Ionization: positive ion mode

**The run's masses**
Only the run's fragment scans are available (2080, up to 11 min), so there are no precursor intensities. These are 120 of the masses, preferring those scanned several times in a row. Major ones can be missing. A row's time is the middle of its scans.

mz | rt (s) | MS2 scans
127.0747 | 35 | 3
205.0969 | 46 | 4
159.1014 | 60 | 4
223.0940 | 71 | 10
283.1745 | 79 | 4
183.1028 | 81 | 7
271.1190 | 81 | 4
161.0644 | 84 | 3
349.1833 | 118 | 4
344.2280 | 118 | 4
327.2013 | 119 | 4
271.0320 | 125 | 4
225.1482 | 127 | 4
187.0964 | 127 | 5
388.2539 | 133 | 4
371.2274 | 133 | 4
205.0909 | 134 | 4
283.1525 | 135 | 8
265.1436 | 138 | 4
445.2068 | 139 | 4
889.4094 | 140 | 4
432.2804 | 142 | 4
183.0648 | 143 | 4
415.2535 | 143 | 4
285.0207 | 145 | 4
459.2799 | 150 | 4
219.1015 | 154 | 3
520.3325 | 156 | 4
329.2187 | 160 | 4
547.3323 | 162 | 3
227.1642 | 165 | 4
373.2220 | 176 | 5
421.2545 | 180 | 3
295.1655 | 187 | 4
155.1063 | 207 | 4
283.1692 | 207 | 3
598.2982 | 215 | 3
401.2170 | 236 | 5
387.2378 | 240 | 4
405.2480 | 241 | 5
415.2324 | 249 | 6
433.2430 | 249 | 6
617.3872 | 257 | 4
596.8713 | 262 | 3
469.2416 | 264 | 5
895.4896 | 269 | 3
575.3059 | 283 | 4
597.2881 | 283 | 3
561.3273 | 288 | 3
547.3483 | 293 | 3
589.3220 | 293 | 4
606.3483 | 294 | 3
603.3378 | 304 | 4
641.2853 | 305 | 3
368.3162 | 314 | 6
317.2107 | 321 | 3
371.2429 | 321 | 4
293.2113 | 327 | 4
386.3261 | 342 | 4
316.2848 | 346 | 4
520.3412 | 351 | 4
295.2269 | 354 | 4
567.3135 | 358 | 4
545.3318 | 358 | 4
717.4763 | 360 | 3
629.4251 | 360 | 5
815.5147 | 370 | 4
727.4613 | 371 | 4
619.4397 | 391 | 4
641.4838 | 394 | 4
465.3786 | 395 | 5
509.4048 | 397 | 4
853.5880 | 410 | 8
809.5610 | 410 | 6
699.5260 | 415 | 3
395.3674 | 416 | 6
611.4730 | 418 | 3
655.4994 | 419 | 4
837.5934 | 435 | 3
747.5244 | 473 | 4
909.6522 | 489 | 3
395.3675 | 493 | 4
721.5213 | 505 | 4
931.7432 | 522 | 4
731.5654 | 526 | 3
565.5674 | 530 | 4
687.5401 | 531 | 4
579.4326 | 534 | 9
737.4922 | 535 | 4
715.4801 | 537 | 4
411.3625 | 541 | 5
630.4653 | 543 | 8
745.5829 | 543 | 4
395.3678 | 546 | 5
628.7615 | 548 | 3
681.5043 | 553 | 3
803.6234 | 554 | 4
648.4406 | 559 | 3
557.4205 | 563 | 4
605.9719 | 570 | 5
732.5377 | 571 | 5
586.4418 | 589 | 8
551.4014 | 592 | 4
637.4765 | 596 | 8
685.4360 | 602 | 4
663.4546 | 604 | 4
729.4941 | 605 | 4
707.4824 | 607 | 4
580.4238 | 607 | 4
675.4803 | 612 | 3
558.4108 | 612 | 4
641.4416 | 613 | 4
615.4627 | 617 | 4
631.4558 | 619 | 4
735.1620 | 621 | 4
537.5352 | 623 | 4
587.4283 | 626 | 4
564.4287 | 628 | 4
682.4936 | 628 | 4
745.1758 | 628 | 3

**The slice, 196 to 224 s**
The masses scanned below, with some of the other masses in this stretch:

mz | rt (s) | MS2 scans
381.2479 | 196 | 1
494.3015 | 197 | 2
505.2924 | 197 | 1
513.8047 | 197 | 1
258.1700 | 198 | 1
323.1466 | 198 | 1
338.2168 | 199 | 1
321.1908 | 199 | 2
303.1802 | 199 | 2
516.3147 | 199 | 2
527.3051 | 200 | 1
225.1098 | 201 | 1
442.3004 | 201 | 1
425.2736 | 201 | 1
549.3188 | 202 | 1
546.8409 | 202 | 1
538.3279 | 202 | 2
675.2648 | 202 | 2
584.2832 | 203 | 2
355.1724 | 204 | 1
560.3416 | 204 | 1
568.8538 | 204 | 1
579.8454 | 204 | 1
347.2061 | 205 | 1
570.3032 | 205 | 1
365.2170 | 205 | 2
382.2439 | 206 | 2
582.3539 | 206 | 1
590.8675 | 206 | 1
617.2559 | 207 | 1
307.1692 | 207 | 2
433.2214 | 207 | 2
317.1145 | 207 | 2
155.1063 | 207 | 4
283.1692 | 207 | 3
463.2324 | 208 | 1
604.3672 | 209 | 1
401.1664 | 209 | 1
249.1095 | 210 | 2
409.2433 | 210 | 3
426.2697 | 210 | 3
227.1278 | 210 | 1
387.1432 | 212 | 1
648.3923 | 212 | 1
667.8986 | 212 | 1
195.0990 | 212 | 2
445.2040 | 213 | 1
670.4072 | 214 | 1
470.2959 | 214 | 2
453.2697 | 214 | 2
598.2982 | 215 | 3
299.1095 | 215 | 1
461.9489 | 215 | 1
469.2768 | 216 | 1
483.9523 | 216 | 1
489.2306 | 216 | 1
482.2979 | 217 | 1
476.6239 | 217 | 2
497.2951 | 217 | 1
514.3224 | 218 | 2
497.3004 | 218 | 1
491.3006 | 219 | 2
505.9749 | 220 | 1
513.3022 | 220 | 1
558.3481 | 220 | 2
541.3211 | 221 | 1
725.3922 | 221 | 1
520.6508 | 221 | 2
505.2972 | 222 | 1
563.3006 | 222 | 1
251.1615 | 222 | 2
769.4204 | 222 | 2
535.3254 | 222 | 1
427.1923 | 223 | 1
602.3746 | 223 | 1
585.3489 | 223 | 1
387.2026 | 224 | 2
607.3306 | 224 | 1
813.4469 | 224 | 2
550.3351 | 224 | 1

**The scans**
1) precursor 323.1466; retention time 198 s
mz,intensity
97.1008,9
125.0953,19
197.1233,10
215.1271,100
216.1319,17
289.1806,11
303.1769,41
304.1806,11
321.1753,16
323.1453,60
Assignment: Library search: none. No formula scored well. Fragments with one fitting formula: 125.0953 C8H13O+, 97.1008 C7H13+.

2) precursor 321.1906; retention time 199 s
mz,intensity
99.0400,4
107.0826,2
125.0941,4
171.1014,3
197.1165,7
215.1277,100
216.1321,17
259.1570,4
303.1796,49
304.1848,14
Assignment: Likely formula C15H28O7 ([M+H]+, ion C15H29O7+). Confidence 0.98.
Ranked candidates for C15H28O7 [M+H]+: O=C(O)CCCCCCCC(=O)OCCOCCOCCO (in silico) (0.20); O=C(CCCCCCCC(=O)OCCOCCO)OCCO (in silico) (0.03); not listed (0.77)
Fragment ions: 303.1796 = C15H27O6+ (H2O lost); 215.1277 = C11H19O4+ (C4H10O3 lost)

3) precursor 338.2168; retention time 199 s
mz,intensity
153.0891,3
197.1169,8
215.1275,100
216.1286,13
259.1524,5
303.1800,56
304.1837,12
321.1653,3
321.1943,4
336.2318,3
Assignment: Elutes with scan 2, and together they fit one molecule, C15H28O7, as [M+H]+ there and [M+NH4]+ here. The ion is then C15H32NO7+.

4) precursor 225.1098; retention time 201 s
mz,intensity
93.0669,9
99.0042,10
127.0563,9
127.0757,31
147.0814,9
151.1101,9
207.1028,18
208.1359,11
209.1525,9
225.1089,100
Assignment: Ion formula probably C10H18NaO4+. This scan alone may not settle the call.

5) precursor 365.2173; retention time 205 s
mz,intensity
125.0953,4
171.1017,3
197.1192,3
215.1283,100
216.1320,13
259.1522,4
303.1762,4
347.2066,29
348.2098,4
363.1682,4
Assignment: Composition C17H33O8+; not identified further. This ion alone may not settle the call.

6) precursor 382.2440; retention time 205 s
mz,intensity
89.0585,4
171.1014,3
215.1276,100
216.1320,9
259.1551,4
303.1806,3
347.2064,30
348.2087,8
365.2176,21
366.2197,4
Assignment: Likely formula C17H32O8 ([M+NH4]+, ion C17H36NO8+). Much of the strong signal is not assigned to this ion.

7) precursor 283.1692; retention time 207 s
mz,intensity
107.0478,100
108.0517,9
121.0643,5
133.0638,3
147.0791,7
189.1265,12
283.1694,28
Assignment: Ion formula probably C19H23O2+. This scan alone may not settle the call.

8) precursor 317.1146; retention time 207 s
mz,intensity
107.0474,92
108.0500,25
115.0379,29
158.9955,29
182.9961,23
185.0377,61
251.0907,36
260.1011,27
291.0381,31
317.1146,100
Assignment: Ion formula probably C19H18NaO3+. This ion alone may not settle the call. Much of the strong signal is not assigned to this ion.

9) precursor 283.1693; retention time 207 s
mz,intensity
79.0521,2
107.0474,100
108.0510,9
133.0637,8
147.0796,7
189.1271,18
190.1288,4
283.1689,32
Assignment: Composition C19H23O2+; not identified further. This scan alone may not settle the call. Much of the strong signal is not assigned to this ion.

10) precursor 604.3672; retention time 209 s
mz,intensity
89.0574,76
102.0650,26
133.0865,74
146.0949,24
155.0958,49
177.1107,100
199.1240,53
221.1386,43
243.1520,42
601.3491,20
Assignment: Ion formula probably C30H54NO11+. This scan alone may not settle the call. Much of the strong signal is not assigned to this ion.

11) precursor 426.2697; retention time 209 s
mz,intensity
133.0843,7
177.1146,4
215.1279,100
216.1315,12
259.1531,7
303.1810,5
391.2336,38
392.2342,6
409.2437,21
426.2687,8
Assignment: Likely formula C19H36O9 ([M+NH4]+, ion C19H40NO9+). This scan alone may not settle the call. Confidence 0.83.
Ranked candidates for C19H36O9 [M+NH4]+: O=C(O)CCCCCCCC(=O)OCCOCCOCCOCCOCCO (in silico) (0.16); not listed (0.84)
Fragment ions: 426.2687 = C19H40NO9+ precursor; 215.1279 = C11H19O4+

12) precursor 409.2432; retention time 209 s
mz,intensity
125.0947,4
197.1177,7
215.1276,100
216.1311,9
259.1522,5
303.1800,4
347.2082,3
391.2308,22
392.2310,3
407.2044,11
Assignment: Comes out with scan 11, and together they fit one molecule, C19H36O9, as [M+NH4]+ there and [M+H]+ here. That would make the ion C19H37O9+.
Ranked candidates for C19H36O9 [M+H]+: C#CCOCCOCCOCCOCCOCCOCCOCCOCCO (0.24); not listed (0.76)
Fragment ions: 391.2308 = C19H35O8+ (H2O lost); 259.1522 = C13H23O5+ (C6H14O4 lost); 215.1276 = C11H19O4+ (C8H18O5 lost)

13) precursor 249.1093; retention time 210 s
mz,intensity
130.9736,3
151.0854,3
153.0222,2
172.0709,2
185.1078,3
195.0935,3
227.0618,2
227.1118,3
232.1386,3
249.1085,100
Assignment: Ion formula probably C12H18NaO4+. This scan alone may not settle the call.

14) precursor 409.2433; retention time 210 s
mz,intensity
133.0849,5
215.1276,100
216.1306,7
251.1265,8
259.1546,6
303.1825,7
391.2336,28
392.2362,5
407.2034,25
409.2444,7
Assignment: Comes out with scan 11, and together they fit one molecule, C19H36O9, as [M+NH4]+ there and [M+H]+ here. Tentatively C#CCOCCOCCOCCOCCOCCOCCOCCOCCO or a related isomer (C19H36O9, [M+H]+). This scan alone may not settle the call. Confidence 0.51.
Ranked candidates for C19H36O9 [M+H]+: C#CCOCCOCCOCCOCCOCCOCCOCCOCCO (0.35); CC(C)=CC(=O)OCCOCCOCCOCCOCCOCCOCCO (0.05); not listed (0.60)
Fragment ions: 409.2444 = C19H37O9+ precursor; 215.1276 = C11H19O4+ (C8H18O5 lost); 133.0849 = C6H13O3+

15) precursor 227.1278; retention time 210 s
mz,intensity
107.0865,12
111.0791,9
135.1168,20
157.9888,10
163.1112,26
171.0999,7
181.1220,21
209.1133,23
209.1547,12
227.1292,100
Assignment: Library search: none. No formula scored well. Precursor loses CH2O2 to 181.1220, CH2O2 + H2O to 163.1112. Fragments with one fitting formula: 163.1112 C11H15O+, 135.1168 C10H15+.

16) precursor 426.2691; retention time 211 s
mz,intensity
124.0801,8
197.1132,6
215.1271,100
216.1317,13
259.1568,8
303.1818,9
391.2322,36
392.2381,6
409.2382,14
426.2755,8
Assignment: Comes out with scan 14, and together they fit one molecule, C19H36O9, as [M+H]+ there and [M+NH4]+ here. The ion is then C19H40NO9+.
Ranked candidates for C19H36O9 [M+NH4]+: O=C(O)CCCCCCCC(=O)OCCOCCOCCOCCOCCO (in silico) (0.16); not listed (0.84)
Fragment ions: 391.2322 = C19H35O8+ (H2O + NH3 lost); 215.1271 = C11H19O4+

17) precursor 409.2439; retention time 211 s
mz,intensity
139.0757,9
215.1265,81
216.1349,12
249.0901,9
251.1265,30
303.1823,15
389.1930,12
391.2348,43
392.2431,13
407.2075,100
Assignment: Elutes with scan 11, and together they fit one molecule, C19H36O9, as [M+NH4]+ there and [M+H]+ here. That would make the ion C19H37O9+.

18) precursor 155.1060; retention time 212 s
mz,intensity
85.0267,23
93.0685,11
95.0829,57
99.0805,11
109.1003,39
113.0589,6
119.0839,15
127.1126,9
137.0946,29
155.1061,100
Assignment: Ion formula probably C9H15O2+. This scan alone may not settle the call.

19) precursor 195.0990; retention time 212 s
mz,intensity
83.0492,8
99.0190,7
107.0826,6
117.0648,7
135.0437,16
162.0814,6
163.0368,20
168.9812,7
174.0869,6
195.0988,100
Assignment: Ion formula probably C9H16NaO3+. This scan alone may not settle the call.

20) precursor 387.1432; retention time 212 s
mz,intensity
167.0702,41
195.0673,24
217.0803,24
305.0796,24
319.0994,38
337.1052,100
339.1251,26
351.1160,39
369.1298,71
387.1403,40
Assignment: Composition C21H23O7+; not identified further.

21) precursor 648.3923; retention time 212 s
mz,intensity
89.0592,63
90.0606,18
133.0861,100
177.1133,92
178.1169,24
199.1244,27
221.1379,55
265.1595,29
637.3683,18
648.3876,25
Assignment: Ion formula probably C32H58NO12+. This scan alone may not settle the call. Confidence 0.75.
Fragment ions: 648.3876 = C32H58NO12+ precursor; 221.1379 = C10H21O5+; 177.1133 = C11H15NO+•; 133.0861 = C6H13O3+; 89.0592 = C4H9O2+

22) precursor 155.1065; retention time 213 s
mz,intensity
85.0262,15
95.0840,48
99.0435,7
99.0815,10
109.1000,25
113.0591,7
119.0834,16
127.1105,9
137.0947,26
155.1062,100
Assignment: Composition C9H15O2+; not identified further. This scan alone may not settle the call.

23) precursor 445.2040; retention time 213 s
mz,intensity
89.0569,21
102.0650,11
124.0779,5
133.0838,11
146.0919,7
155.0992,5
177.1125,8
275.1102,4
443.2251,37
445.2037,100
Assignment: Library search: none. No formula scored well. Fragments with one fitting formula: 146.0919 C5H12N3O2+.

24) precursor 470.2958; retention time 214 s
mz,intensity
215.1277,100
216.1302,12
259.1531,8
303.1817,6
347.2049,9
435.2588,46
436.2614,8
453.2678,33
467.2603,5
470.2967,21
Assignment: Likely formula C21H40O10 ([M+NH4]+, ion C21H44NO10+). Confidence 0.96.
Ranked candidates for C21H40O10 [M+NH4]+: O=C(O)CCCCCCCC(=O)OCCOCCOCCOCCOCCOCCO (in silico) (0.17); not listed (0.83)
Fragment ions: 470.2967 = C21H44NO10+ precursor; 453.2678 = C21H41O10+ (NH3 lost); 435.2588 = C21H39O9+ (H2O + NH3 lost); 215.1277 = C11H19O4+

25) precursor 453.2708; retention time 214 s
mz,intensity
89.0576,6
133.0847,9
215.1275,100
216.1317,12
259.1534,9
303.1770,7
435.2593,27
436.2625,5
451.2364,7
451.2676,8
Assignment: Elutes with scan 24, and together they fit one molecule, C21H40O10, as [M+NH4]+ there and [M+H]+ here. That would make the ion C21H41O10+.
Ranked candidates for C21H40O10 [M+H]+: O=C(O)CCCCCCCC(=O)OCCOCCOCCOCCOCCOCCO (in silico) (0.15); not listed (0.85)
Fragment ions: 259.1534 = C13H23O5+ (C8H18O5 lost); 215.1275 = C11H19O4+; 133.0847 = C6H13O3+

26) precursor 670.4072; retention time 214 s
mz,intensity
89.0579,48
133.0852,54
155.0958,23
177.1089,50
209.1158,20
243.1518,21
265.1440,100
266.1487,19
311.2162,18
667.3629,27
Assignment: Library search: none. No formula scored well. Fragments with one fitting formula: 133.0852 C6H13O3+. Possible markers: 133.0852 (polyethylene glycol unit).

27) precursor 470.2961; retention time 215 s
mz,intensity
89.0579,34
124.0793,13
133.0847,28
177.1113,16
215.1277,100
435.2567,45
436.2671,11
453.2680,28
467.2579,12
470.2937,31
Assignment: Likely formula C21H40O10 ([M+NH4]+, ion C21H44NO10+). Confidence 0.90.
Ranked candidates for C21H40O10 [M+NH4]+: O=C(O)CCCCCCCC(=O)OCCOCCOCCOCCOCCOCCO (in silico) (0.17); not listed (0.83)
Fragment ions: 470.2937 = C21H44NO10+ precursor; 453.2680 = C21H41O10+ (NH3 lost); 435.2567 = C21H39O9+ (H2O + NH3 lost); 215.1277 = C11H19O4+; 177.1113 = C8H17O4+; 133.0847 = C6H13O3+

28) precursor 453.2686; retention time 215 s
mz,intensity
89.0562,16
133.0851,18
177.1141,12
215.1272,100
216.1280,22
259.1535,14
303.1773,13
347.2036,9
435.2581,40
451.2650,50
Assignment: Comes out with scan 24, and the two masses fit one molecule, C21H40O10, as [M+NH4]+ there and [M+H]+ here. That would make the ion C21H41O10+.
Ranked candidates for C21H40O10 [M+H]+: O=C(O)CCCCCCCC(=O)OCCOCCOCCOCCOCCOCCO (in silico) (0.15); not listed (0.85)
Fragment ions: 435.2581 = C21H39O9+ (H2O lost); 259.1535 = C13H23O5+ (C8H18O5 lost); 215.1272 = C11H19O4+; 133.0851 = C6H13O3+

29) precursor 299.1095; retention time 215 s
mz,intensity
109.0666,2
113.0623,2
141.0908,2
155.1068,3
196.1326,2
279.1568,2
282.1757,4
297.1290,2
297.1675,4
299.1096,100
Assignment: Ion formula probably C12H20NaO7+. This scan alone may not settle the call.

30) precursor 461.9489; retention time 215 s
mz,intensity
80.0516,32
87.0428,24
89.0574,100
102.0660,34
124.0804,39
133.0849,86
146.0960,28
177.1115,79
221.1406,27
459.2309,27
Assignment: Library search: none. No formula scored well. Fragments with one fitting formula: 146.0960 C10H12N+, 102.0660 C3H8N3O+.

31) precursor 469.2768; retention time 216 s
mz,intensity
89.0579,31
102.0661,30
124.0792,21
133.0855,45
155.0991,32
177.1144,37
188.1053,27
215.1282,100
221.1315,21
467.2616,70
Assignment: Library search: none. No formula scored well. Fragments with one fitting formula: 133.0855 C6H13O3+, 102.0661 C3H8N3O+. Possible markers: 133.0855 (polyethylene glycol unit).

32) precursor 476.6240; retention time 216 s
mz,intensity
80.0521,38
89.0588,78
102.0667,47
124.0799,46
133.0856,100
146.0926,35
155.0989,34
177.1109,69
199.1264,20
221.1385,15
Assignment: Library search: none. No formula scored well. Fragments with one fitting formula: 133.0856 C6H13O3+. Possible markers: 133.0856 (polyethylene glycol unit).

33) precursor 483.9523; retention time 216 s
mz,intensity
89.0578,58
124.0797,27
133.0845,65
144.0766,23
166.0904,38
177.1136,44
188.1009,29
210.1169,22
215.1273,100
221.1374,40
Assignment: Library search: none. No formula scored well. Fragments with one fitting formula: 144.0766 C5H10N3O2+.

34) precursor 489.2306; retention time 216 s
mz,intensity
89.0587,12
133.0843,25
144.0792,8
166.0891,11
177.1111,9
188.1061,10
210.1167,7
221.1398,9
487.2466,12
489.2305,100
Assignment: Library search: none. No formula scored well.

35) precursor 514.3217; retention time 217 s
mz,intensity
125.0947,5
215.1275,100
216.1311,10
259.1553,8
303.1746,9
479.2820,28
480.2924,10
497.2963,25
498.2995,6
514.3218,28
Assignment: Likely formula C23H44O11 ([M+NH4]+, ion C23H48NO11+). Confidence 0.92.
Ranked candidates for C23H44O11 [M+NH4]+: O=C(O)CCCCCCCC(=O)OCCOCCOCCOCCOCCOCCOCCO (in silico) (0.20); not listed (0.80)
Fragment ions: 514.3218 = C23H48NO11+ precursor; 479.2820 = C23H43O10+ (H2O + NH3 lost); 215.1275 = C11H19O4+; 125.0947 = C8H13O+

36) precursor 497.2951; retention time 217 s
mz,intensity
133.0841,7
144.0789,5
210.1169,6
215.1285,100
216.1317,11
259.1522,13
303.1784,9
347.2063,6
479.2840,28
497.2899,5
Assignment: Comes out with scan 35, and together they fit one molecule, C23H44O11, as [M+NH4]+ there and [M+H]+ here. The ion is then C23H45O11+.

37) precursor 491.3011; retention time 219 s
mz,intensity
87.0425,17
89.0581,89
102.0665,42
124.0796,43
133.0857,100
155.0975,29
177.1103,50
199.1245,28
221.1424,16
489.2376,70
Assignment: Ion formula probably C28H43O7+. This scan alone may not settle the call. Much of the strong signal is not assigned to this ion.

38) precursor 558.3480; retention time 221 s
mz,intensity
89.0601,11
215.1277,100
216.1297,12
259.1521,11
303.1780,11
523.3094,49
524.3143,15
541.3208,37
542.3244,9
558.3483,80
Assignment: Likely formula C25H48O12 ([M+NH4]+, ion C25H52NO12+). Confidence 0.96.
Ranked candidates for C25H48O12 [M+NH4]+: O=C(O)CCCCCCCC(=O)OCCOCCOCCOCCOCCOCCOCCOCCO (in silico) (0.15); O=C(CCCCCCCC(=O)OCCOCCOCCOCCO)OCCOCCOCCOCCO (in silico) (0.06); not listed (0.79)
Fragment ions: 541.3208 = C25H49O12+ (NH3 lost); 523.3094 = C25H47O11+ (H2O + NH3 lost); 215.1277 = C11H19O4+; 89.0601 = C4H9O2+

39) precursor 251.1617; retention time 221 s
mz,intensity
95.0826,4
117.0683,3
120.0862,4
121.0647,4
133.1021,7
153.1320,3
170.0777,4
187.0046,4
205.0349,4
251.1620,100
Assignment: Ion formula probably C13H24NaO3+. This scan alone may not settle the call.

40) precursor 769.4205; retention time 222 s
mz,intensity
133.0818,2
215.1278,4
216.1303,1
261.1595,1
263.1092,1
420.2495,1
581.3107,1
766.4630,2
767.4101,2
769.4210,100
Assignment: Ion formula probably C34H66NaO17+. This ion alone may not settle the call.

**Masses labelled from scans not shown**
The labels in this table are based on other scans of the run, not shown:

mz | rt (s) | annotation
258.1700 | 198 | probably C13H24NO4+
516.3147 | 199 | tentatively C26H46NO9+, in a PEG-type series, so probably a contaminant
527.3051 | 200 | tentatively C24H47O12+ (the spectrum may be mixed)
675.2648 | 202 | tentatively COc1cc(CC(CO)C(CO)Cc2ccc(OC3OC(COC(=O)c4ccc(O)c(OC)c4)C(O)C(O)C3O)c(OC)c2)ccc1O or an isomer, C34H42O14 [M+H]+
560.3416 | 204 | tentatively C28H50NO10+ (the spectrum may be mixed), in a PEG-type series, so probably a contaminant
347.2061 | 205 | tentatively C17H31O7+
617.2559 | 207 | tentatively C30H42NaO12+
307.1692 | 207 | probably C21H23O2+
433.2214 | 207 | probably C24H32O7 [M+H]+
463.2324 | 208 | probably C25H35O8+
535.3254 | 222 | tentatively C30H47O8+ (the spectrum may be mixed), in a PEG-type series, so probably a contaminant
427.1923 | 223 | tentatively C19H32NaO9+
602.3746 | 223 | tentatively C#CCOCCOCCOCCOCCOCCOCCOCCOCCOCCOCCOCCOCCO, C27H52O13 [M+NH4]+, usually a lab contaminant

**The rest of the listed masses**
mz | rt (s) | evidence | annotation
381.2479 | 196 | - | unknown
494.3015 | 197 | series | probably a PEG-type polymer or detergent, one of a series 44.026 Da apart in neutral mass
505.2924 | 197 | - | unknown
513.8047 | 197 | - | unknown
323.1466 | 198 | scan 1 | unknown
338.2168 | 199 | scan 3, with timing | probably [M+NH4]+ of the molecule that gives 321.1908 (C15H28O7), in a PEG-type series, so probably a contaminant
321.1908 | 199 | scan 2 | probably C15H28O7 [M+H]+, in a PEG-type series, so probably a contaminant
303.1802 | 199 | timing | probably [M+H-H2O]+ of the molecule that gives 321.1908 (C15H28O7), in a PEG-type series, so probably a contaminant
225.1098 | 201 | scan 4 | tentatively C10H18NaO4+
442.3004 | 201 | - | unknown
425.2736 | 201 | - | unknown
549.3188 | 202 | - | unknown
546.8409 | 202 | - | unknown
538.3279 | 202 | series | probably a PEG-type polymer or detergent, one of a series 44.026 Da apart in neutral mass
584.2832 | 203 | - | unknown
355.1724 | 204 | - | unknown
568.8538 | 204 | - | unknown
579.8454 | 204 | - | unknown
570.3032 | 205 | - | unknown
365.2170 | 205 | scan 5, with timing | probably [M+H]+ of the molecule that gives 382.2439 (C17H32O8), in a PEG-type series, so probably a contaminant
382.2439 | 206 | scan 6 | probably C17H32O8 [M+NH4]+ (the spectrum may be mixed), in a PEG-type series, so probably a contaminant
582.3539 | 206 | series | probably a PEG-type polymer or detergent, one of a series 44.026 Da apart in neutral mass
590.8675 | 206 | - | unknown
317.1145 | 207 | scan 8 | tentatively C19H18NaO3+ (the spectrum may be mixed)
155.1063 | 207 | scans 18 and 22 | tentatively C9H15O2+
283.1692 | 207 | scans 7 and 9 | tentatively C19H23O2+
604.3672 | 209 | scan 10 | tentatively C30H54NO11+ (the spectrum may be mixed), in a PEG-type series, so probably a contaminant
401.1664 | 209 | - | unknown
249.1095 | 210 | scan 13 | tentatively C12H18NaO4+
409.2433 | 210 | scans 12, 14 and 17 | tentatively C#CCOCCOCCOCCOCCOCCOCCOCCOCCO or an isomer, C19H36O9 [M+H]+, usually a lab contaminant
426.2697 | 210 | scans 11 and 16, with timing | probably [M+NH4]+ of the molecule that gives 409.2433 (tentatively C#CCOCCOCCOCCOCCOCCOCCOCCOCCO or an isomer), usually a lab contaminant
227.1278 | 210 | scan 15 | unknown
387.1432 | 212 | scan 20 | probably C21H23O7+
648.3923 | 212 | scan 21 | tentatively C32H58NO12+, in a PEG-type series, so probably a contaminant
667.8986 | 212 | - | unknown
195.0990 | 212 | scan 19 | tentatively C9H16NaO3+
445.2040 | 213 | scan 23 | unknown
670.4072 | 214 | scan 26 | unknown
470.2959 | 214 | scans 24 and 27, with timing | probably [M+NH4]+ of the molecule that gives 453.2697 (C21H40O10), in a PEG-type series, so probably a contaminant
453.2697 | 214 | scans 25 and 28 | probably C21H40O10 [M+H]+, in a PEG-type series, so probably a contaminant
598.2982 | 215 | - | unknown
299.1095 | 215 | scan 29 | tentatively C12H20NaO7+
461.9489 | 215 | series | probably a PEG-type polymer or detergent, one of a series 44.026 Da apart in neutral mass
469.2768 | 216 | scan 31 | unknown
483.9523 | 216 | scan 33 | unknown
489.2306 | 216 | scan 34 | unknown
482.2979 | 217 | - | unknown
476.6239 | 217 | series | probably a PEG-type polymer or detergent, one of a series 44.026 Da apart in neutral mass
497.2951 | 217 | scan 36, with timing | probably [M+H]+ of the molecule that gives 514.3224 (C23H44O11), in a PEG-type series, so probably a contaminant
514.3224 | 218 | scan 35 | probably C23H44O11 [M+NH4]+, in a PEG-type series, so probably a contaminant
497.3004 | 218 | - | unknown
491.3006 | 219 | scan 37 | tentatively C28H43O7+ (the spectrum may be mixed), in a PEG-type series, so probably a contaminant
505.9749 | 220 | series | probably a PEG-type polymer or detergent, one of a series 44.026 Da apart in neutral mass
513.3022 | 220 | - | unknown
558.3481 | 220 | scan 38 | probably C25H48O12 [M+NH4]+, in a PEG-type series, so probably a contaminant
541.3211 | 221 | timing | probably [M+H]+ of the molecule that gives 558.3481 (C25H48O12), in a PEG-type series, so probably a contaminant
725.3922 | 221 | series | probably a PEG-type polymer or detergent, one of a series 44.026 Da apart in neutral mass
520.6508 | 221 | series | probably a PEG-type polymer or detergent, one of a series 44.026 Da apart in neutral mass
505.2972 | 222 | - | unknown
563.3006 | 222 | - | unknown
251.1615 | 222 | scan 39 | tentatively C13H24NaO3+
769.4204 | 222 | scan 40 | tentatively C34H66NaO17+, in a PEG-type series, so probably a contaminant
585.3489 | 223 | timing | probably [M+H]+ of the molecule that gives 602.3746 (tentatively C#CCOCCOCCOCCOCCOCCOCCOCCOCCOCCOCCOCCOCCO), usually a lab contaminant
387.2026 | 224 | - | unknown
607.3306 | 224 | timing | probably [M+Na]+ of the molecule that gives 602.3746 (tentatively C#CCOCCOCCOCCOCCOCCOCCOCCOCCOCCOCCOCCOCCO), usually a lab contaminant
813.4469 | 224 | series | probably a PEG-type polymer or detergent, one of a series 44.026 Da apart in neutral mass
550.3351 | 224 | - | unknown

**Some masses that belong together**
- At 199 s, 3 masses probably come from one molecule, C15H28O7, in a PEG-type series, so probably a contaminant: 321.1908 [M+H]+, 338.2168 [M+NH4]+ and 303.1802 [M+H-H2O]+.
- At 206 s, 2 masses probably come from one molecule, C17H32O8, in a PEG-type series, so probably a contaminant: 382.2439 [M+NH4]+ and 365.2170 [M+H]+.
- At 210 s, 2 masses probably come from one molecule, tentatively C#CCOCCOCCOCCOCCOCCOCCOCCOCCO or an isomer (C19H36O9), usually a lab contaminant: 409.2433 [M+H]+ and 426.2697 [M+NH4]+.
- At 214 s, 2 masses probably come from one molecule, C21H40O10, in a PEG-type series, so probably a contaminant: 453.2697 [M+H]+ and 470.2959 [M+NH4]+.
- At 218 s, 2 masses probably come from one molecule, C23H44O11, in a PEG-type series, so probably a contaminant: 514.3224 [M+NH4]+ and 497.2951 [M+H]+.
- At 220 s, 2 masses probably come from one molecule, C25H48O12, in a PEG-type series, so probably a contaminant: 558.3481 [M+NH4]+ and 541.3211 [M+H]+.
- At 223 s, 3 masses probably come from one molecule, tentatively C#CCOCCOCCOCCOCCOCCOCCOCCOCCOCCOCCOCCOCCO (C27H52O13), usually a lab contaminant: 602.3746 [M+NH4]+, 585.3489 [M+H]+ and 607.3306 [M+Na]+.